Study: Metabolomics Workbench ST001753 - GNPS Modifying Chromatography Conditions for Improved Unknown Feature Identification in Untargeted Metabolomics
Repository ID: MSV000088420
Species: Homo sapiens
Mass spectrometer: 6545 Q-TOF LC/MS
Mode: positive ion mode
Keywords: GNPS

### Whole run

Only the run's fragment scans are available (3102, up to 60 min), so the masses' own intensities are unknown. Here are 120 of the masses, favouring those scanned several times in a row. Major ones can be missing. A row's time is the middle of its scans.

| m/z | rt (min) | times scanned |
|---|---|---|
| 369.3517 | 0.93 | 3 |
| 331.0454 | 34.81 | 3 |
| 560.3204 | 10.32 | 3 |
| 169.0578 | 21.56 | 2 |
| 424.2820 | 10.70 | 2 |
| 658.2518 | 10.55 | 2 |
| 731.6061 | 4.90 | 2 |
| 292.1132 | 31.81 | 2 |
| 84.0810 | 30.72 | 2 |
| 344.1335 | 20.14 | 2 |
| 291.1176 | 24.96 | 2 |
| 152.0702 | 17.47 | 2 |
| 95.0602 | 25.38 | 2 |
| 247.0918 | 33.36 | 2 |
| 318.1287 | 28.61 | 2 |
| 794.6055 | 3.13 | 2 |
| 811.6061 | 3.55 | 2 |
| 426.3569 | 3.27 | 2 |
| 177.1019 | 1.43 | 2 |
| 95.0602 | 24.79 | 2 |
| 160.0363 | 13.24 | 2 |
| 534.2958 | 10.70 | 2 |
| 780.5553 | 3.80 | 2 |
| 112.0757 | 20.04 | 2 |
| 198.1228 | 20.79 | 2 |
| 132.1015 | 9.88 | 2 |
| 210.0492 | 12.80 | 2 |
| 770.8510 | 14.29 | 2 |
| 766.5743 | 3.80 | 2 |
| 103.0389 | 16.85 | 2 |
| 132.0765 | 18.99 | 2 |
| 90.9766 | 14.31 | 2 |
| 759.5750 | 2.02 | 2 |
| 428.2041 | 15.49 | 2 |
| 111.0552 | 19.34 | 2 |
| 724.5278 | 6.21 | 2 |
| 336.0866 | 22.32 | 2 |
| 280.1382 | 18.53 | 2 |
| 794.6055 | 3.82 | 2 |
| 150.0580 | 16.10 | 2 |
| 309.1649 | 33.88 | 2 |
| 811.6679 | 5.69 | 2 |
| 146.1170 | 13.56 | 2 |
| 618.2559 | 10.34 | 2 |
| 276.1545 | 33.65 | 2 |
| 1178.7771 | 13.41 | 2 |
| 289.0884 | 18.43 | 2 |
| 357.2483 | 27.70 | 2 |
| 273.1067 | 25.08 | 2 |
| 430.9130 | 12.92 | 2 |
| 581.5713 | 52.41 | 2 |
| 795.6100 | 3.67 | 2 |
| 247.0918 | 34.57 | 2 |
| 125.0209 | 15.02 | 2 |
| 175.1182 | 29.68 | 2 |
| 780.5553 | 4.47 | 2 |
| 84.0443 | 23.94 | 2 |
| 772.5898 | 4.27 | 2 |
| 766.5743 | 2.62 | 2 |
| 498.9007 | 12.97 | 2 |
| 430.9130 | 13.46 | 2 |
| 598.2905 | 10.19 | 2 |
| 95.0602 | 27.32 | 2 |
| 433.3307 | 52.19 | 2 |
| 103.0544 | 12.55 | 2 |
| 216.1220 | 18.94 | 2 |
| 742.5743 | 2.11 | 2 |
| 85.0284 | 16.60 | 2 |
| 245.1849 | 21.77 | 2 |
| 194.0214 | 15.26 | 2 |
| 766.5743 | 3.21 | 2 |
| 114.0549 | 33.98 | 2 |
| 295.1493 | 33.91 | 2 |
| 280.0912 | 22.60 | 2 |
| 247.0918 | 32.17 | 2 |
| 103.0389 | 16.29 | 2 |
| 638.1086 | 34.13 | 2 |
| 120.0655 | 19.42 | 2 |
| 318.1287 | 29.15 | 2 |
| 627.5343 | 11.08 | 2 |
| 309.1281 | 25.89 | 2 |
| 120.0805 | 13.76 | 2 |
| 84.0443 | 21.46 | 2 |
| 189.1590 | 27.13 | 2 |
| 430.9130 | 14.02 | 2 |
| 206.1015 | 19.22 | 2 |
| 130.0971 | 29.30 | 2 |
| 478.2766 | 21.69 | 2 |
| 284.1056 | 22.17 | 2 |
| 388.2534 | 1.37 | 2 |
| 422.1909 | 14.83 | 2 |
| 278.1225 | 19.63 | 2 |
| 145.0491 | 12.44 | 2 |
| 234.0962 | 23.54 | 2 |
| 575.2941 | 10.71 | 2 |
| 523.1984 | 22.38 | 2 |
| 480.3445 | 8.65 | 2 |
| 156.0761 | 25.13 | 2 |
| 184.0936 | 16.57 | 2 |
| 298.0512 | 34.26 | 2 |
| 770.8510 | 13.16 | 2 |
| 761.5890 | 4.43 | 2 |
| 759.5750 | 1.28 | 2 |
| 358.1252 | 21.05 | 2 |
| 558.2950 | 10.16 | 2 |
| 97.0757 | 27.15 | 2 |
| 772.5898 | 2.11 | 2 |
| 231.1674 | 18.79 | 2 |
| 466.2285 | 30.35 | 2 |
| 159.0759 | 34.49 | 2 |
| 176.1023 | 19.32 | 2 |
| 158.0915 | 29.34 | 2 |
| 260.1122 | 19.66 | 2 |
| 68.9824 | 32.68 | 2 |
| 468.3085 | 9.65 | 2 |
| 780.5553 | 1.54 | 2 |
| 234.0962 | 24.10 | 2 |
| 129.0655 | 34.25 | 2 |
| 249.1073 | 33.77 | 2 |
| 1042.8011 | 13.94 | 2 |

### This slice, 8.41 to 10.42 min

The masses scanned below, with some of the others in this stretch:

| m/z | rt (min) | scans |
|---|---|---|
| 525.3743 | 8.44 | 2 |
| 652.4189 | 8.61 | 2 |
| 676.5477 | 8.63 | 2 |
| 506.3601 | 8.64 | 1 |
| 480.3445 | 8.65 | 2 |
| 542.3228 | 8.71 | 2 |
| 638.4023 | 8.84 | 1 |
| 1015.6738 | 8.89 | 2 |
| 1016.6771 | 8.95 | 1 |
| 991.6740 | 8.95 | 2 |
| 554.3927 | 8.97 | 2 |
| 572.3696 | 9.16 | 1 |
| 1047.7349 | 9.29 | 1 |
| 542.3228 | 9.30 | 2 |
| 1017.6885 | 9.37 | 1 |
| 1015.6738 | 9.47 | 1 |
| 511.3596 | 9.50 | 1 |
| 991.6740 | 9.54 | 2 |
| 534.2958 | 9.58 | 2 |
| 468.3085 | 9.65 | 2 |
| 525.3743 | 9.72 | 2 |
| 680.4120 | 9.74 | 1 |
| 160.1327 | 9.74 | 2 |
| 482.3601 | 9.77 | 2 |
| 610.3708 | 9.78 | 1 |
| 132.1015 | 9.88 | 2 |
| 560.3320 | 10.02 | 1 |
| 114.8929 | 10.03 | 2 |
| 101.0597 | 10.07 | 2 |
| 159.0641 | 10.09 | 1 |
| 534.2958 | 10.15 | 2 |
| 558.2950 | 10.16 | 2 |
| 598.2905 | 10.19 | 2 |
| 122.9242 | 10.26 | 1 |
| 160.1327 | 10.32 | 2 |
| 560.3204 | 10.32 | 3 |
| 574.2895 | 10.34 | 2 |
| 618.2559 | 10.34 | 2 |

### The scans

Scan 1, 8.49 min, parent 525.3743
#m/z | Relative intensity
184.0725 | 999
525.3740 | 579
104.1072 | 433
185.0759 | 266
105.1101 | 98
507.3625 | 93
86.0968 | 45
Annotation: The ion is C26H55NO7P+. (p = 0.97) Class: Glycerophospholipids. What was isolated is the M+1 isotope of that ion.

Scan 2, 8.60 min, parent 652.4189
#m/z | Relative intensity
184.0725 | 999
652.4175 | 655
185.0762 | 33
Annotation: Tentative composition C32H63NO10P+. A better scan would help confirm this. (p = 0.70).
Fragment ions:
652.4175 = C32H63NO10P+ precursor
184.0725 = C5H15NO4P+

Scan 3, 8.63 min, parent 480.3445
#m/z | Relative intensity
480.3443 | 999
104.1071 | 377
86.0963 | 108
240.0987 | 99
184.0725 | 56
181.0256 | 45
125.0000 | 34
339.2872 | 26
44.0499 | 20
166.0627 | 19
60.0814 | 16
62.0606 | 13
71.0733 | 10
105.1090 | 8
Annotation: The ion is C24H51NO6P+. (p = 1.00). Class: Glycerophospholipids.
Fragment ions:
480.3443 = C24H51NO6P+ precursor
339.2872 = C21H39O3+
240.0987 = C8H19NO5P+
184.0725 = C5H15NO4P+
181.0256 = C5H10O5P+
166.0627 = C5H13NO3P+
125.0000 = C2H6O4P+
104.1071 = C5H14NO+
86.0963 = C5H12N+
60.0814 = C3H10N+
44.0499 = C2H6N+

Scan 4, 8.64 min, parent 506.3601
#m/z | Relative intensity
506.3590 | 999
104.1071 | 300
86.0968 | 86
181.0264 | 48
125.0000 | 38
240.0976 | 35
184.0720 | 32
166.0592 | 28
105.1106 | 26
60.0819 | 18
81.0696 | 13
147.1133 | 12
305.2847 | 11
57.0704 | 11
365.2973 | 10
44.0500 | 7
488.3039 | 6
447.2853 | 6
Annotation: [M+H]+ of LPC O-18:2, C26H52NO6P. (p = 0.90).
Fragment ions:
506.3590 = C26H53NO6P+ precursor
240.0976 = C8H19NO5P+
184.0720 = C5H15NO4P+
181.0264 = C5H10O5P+
125.0000 = C2H6O4P+
104.1071 = C5H14NO+
86.0968 = C5H12N+
81.0696 = C6H9+
60.0819 = C3H10N+

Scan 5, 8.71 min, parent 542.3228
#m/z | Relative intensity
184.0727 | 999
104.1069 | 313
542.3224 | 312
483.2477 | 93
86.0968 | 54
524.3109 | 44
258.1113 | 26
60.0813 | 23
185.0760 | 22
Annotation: [M+H]+ of LPC 20:5, C28H48NO7P; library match, given at the level the spectrum supports. Belongs to lysophosphatidylcholine.
Fragment ions:
542.3224 = C28H49NO7P+ precursor
524.3109 = C28H47NO6P+ (loss of H2O)
184.0727 = C5H15NO4P+
104.1069 = C5H14NO+
86.0968 = C5H12N+
60.0813 = C3H10N+

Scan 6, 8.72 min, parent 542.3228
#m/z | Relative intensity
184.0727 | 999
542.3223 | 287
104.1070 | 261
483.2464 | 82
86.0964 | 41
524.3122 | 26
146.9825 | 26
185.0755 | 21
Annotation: Likely the lipid LPC 20:5 (C28H48NO7P, [M+H]+). (p = 0.82).
Fragment ions:
542.3223 = C28H49NO7P+ precursor
483.2464 = C25H40O7P+ (loss of C3H9N)
184.0727 = C5H15NO4P+
104.1070 = C5H14NO+
86.0964 = C5H12N+

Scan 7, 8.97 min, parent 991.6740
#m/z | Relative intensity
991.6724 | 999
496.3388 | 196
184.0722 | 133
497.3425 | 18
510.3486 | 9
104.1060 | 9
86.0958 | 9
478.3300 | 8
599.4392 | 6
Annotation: The ion is C48H101N2O14P2+. (p = 0.98). Class: Glycerophospholipids.
Fragment ions:
991.6724 = C48H101N2O14P2+ precursor
184.0722 = C5H15NO4P+
104.1060 = C5H14NO+
86.0958 = C5H12N+

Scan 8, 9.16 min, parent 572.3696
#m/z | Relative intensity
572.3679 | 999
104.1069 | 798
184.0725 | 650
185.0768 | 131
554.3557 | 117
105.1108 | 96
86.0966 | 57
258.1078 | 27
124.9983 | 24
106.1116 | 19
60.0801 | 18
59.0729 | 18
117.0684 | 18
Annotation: Lipid: LPC 22:4 (C30H54NO7P, [M+H]+).
Fragment ions:
572.3679 = C30H55NO7P+ precursor
554.3557 = C30H53NO6P+ (loss of H2O)
184.0725 = C5H15NO4P+
104.1069 = C5H14NO+
86.0966 = C5H12N+

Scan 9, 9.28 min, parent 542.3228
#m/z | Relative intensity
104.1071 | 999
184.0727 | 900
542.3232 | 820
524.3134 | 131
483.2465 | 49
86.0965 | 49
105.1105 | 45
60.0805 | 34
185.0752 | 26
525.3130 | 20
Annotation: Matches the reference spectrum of LPC 20:5: C28H48NO7P, ion [M+H]+. Double-bond position and branching are not determined. Compound class: lysophosphatidylcholine.
Fragment ions:
542.3232 = C28H49NO7P+ precursor
524.3134 = C28H47NO6P+ (loss of H2O)
184.0727 = C5H15NO4P+
104.1071 = C5H14NO+
86.0965 = C5H12N+
60.0805 = C3H10N+

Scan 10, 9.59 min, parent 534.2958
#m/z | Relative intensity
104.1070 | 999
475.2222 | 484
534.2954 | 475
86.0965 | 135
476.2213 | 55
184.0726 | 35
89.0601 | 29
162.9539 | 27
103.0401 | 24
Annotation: Likely the lipid LPC 16:0 (C24H50NO7P, [M+K]+). (p = 0.82).
Fragment ions:
534.2954 = C24H50KNO7P+ precursor
476.2213 = C20H40KNO7P+ (loss of C4H10)
475.2222 = C21H41KO7P+ (loss of C3H9N)
104.1070 = C5H14NO+
86.0965 = C5H12N+

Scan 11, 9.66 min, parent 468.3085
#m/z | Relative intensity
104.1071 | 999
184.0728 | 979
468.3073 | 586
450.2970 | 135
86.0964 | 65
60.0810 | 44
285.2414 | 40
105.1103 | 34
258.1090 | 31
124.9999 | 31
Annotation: lysophosphatidylcholine; LPC 14:0; C22H46NO7P; [M+H]+.
Fragment ions:
468.3073 = C22H47NO7P+ precursor
450.2970 = C22H45NO6P+ (loss of H2O)
184.0728 = C5H15NO4P+
104.1071 = C5H14NO+
86.0964 = C5H12N+
60.0810 = C3H10N+

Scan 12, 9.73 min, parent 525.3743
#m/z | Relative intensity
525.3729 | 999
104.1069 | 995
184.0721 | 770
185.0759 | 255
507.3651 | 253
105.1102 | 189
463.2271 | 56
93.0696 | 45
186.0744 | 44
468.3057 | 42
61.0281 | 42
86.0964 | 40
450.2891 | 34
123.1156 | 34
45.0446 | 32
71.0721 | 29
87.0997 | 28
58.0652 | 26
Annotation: The ion is C26H55NO7P+. (p = 0.96) Class: Glycerophospholipids. What was isolated is the M+1 isotope of that ion.

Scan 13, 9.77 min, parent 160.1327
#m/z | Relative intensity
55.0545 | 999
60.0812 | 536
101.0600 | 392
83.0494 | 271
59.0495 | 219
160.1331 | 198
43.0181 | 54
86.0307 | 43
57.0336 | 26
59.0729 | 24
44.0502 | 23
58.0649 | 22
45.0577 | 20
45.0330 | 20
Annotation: Level 2: 5-Aminovaleric acid betaine | C8H18NO2 | [M]+ | C[N+](C)(C)CCCCC(=O)O. Belongs to Lipids and lipid-like molecules / Fatty Acyls.
Fragment ions:
160.1331 = C8H18NO2+ precursor
101.0600 = C5H9O2+ (piece *CCCCC(=O)O)
83.0494 = C5H7O+
60.0812 = C3H10N+ protonated trimethylamine
59.0495 = C3H7O+ (loss of C5H11NO)
58.0649 = C3H8N+ dimethyliminium
57.0336 = C3H5O+ (loss of C5H13NO)
55.0545 = C4H7+ (loss of C4H11NO2)
44.0502 = C2H6N+ (loss of C6H12O2)
43.0181 = C2H3O+ (loss of C6H15NO)

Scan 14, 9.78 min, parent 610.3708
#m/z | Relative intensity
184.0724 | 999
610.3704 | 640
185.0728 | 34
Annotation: The ion is C29H57NO10P+. (p = 0.99). Class: Glycerophospholipids.
Fragment ions:
610.3704 = C29H57NO10P+ precursor
184.0724 = C5H15NO4P+

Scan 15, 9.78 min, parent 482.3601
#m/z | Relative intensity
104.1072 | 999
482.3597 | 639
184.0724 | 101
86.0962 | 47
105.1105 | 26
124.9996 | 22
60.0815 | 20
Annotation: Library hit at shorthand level: LPC O-16:0 | C24H52NO6P | [M+H]+. Belongs to ether lysophosphatidylcholine.
Fragment ions:
482.3597 = C24H53NO6P+ precursor
184.0724 = C5H15NO4P+
124.9996 = C2H6O4P+
104.1072 = C5H14NO+
86.0962 = C5H12N+
60.0815 = C3H10N+

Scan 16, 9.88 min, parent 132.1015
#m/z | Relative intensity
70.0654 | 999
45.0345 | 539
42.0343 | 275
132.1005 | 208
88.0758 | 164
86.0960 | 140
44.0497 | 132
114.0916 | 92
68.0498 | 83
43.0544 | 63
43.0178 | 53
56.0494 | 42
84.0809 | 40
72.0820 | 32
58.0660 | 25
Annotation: C6H13NO2, [M+H]+: 4-(2-Hydroxyethyl)morpholine or an isomer (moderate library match). OCCN1CCOCC1.
Fragment ions:
132.1005 = C6H14NO2+ precursor
114.0916 = C6H12NO+ (loss of H2O)
88.0758 = C4H10NO+ (loss of C2H4O)
84.0809 = C5H10N+ (loss of CH4O2)
70.0654 = C4H8N+ (loss of C2H6O2)
68.0498 = C4H6N+
56.0494 = C3H6N+ (loss of C3H8O2)
45.0345 = C2H5O+ (loss of C4H9NO)
44.0497 = C2H6N+ (loss of C4H8O2)
43.0544 = C3H7+ (loss of C3H7NO2)
42.0343 = C2H4N+ (loss of C4H10O2)

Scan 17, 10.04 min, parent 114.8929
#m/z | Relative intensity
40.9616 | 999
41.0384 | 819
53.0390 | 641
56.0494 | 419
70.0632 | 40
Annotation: No formula scored well. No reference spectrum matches.

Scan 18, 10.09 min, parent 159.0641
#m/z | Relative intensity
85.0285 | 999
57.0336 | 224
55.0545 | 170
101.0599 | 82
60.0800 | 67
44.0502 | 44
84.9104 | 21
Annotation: The ion is C7H11O4+. (p = 0.98).
Fragment ions:
101.0599 = C5H9O2+ (loss of C2H2O2)
85.0285 = C4H5O2+ (loss of C3H6O2)
57.0336 = C3H5O+ (loss of C4H6O3)
55.0545 = C4H7+ (loss of C3H4O4)

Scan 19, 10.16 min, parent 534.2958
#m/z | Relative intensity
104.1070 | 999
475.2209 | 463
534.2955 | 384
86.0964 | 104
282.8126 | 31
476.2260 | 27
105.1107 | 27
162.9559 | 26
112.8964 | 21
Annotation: Likely the lipid LPC 16:0 (C24H50NO7P, [M+K]+). (p = 0.77).
Fragment ions:
534.2955 = C24H50KNO7P+ precursor
475.2209 = C21H41KO7P+ (loss of C3H9N)
104.1070 = C5H14NO+
86.0964 = C5H12N+

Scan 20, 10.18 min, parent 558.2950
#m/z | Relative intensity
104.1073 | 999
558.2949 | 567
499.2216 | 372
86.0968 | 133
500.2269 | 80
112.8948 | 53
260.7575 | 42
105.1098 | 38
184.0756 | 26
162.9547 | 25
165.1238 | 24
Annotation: Tentatively the lipid LPC 18:2 (C26H50NO7P, [M+K]+). (p = 0.57).
Fragment ions:
558.2949 = C26H50KNO7P+ precursor
499.2216 = C23H41KO7P+ (loss of C3H9N)
104.1073 = C5H14NO+
86.0968 = C5H12N+

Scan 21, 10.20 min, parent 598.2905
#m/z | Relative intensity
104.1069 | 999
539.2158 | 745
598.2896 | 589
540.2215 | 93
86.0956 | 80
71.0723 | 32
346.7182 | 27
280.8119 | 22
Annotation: Neutral losses: C3H9N to 539.2158. Low-mass fragments fit 104.1069 C5H14NO+, 86.0956 C5H12N+. No formula scored well. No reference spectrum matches.

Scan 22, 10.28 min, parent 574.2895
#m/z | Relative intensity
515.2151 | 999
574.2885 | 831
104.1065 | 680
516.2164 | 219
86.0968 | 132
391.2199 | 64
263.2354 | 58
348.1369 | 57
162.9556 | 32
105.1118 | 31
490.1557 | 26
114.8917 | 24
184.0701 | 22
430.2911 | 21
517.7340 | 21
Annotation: Neutral losses: C3H9N to 515.2151. Low-mass fragments fit 104.1065 C5H14NO+, 86.0968 C5H12N+. No formula scored well. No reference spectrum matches.

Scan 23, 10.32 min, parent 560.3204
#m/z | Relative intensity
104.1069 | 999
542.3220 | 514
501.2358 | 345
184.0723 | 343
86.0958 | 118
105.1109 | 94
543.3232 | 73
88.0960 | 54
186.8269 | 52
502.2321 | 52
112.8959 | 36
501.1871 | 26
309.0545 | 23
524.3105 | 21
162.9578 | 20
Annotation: Low-mass fragments fit 104.1069 C5H14NO+, 86.0958 C5H12N+. No formula scored well. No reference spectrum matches.

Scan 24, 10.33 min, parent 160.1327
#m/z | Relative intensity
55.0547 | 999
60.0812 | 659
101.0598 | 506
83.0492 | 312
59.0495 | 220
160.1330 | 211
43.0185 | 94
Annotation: The ion is C8H18NO2+. (p = 1.00).
Fragment ions:
160.1330 = C8H18NO2+ precursor
101.0598 = C5H9O2+ (loss of C3H9N)
83.0492 = C5H7O+
60.0812 = C3H10N+ (loss of C5H8O2)
59.0495 = C3H7O+ (loss of C5H11NO)
55.0547 = C4H7+ (loss of C4H11NO2)
43.0185 = C2H3O+ (loss of C6H15NO)

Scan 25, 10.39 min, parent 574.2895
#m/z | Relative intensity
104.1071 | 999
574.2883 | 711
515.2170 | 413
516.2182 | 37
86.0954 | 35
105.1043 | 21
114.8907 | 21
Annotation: Neutral losses: C3H9N to 515.2170. Low-mass fragments fit 104.1071 C5H14NO+. No formula scored well. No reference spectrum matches.

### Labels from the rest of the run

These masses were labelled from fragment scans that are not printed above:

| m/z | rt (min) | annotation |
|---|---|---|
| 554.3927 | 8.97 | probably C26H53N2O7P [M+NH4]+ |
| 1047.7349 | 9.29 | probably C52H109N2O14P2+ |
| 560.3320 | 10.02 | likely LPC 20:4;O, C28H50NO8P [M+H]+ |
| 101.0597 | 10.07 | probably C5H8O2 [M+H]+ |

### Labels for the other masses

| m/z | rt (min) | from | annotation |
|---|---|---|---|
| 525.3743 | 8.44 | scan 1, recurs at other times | perhaps an isotope peak of C26H55NO7P+ (perhaps background, or a peak's tail) |
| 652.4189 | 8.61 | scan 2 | tentatively C32H63NO10P+ |
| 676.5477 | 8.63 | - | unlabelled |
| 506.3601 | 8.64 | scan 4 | LPC O-18:2, C26H52NO6P [M+H]+ |
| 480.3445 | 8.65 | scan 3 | C24H51NO6P+ |
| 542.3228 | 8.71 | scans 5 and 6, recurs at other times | putatively LPC 20:5, C28H48NO7P [M+H]+ (perhaps background, or a peak's tail) |
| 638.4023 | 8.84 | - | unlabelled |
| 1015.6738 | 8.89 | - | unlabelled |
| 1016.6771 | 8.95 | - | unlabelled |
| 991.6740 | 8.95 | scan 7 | C48H101N2O14P2+ |
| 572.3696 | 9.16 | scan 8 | LPC 22:4, C30H54NO7P [M+H]+ |
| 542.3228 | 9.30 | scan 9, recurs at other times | putatively LPC 20:5, C28H48NO7P [M+H]+ (perhaps background, or a peak's tail) |
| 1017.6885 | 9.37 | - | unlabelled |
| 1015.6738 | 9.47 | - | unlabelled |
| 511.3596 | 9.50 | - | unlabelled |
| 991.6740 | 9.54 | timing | probably [2M+H]+ of the molecule that gives 534.2958 (likely LPC 16:0) |
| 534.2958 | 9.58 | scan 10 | likely LPC 16:0, C24H50NO7P [M+K]+ |
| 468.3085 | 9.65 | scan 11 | LPC 14:0, C22H46NO7P [M+H]+ |
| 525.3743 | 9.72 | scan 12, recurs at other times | perhaps an isotope peak of C26H55NO7P+ (perhaps background, or a peak's tail) |
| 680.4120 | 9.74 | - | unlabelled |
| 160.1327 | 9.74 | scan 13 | putatively 5-Aminovaleric acid betaine, C8H18NO2 [M]+ |
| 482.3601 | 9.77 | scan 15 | putatively LPC O-16:0, C24H52NO6P [M+H]+ |
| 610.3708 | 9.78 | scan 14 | C29H57NO10P+ |
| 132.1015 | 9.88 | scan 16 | tentatively 4-(2-Hydroxyethyl)morpholine or an isomer, C6H13NO2 [M+H]+, usually a lab contaminant |
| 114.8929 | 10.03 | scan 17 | unlabelled |
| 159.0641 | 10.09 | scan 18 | C7H11O4+ |
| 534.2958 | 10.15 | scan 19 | likely LPC 16:0, C24H50NO7P [M+K]+ |
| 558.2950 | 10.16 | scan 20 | tentatively LPC 18:2, C26H50NO7P [M+K]+ |
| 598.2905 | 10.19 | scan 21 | unlabelled |
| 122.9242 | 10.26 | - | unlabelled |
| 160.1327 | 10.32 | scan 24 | C8H18NO2+ |
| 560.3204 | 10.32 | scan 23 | unlabelled |
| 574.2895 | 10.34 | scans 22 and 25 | unlabelled |
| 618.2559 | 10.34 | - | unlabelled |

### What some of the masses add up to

- At 9.58 min, 2 masses probably come from one molecule, likely LPC 16:0 (C24H50NO7P): 534.2958 [M+K]+ and 991.6740 [2M+H]+.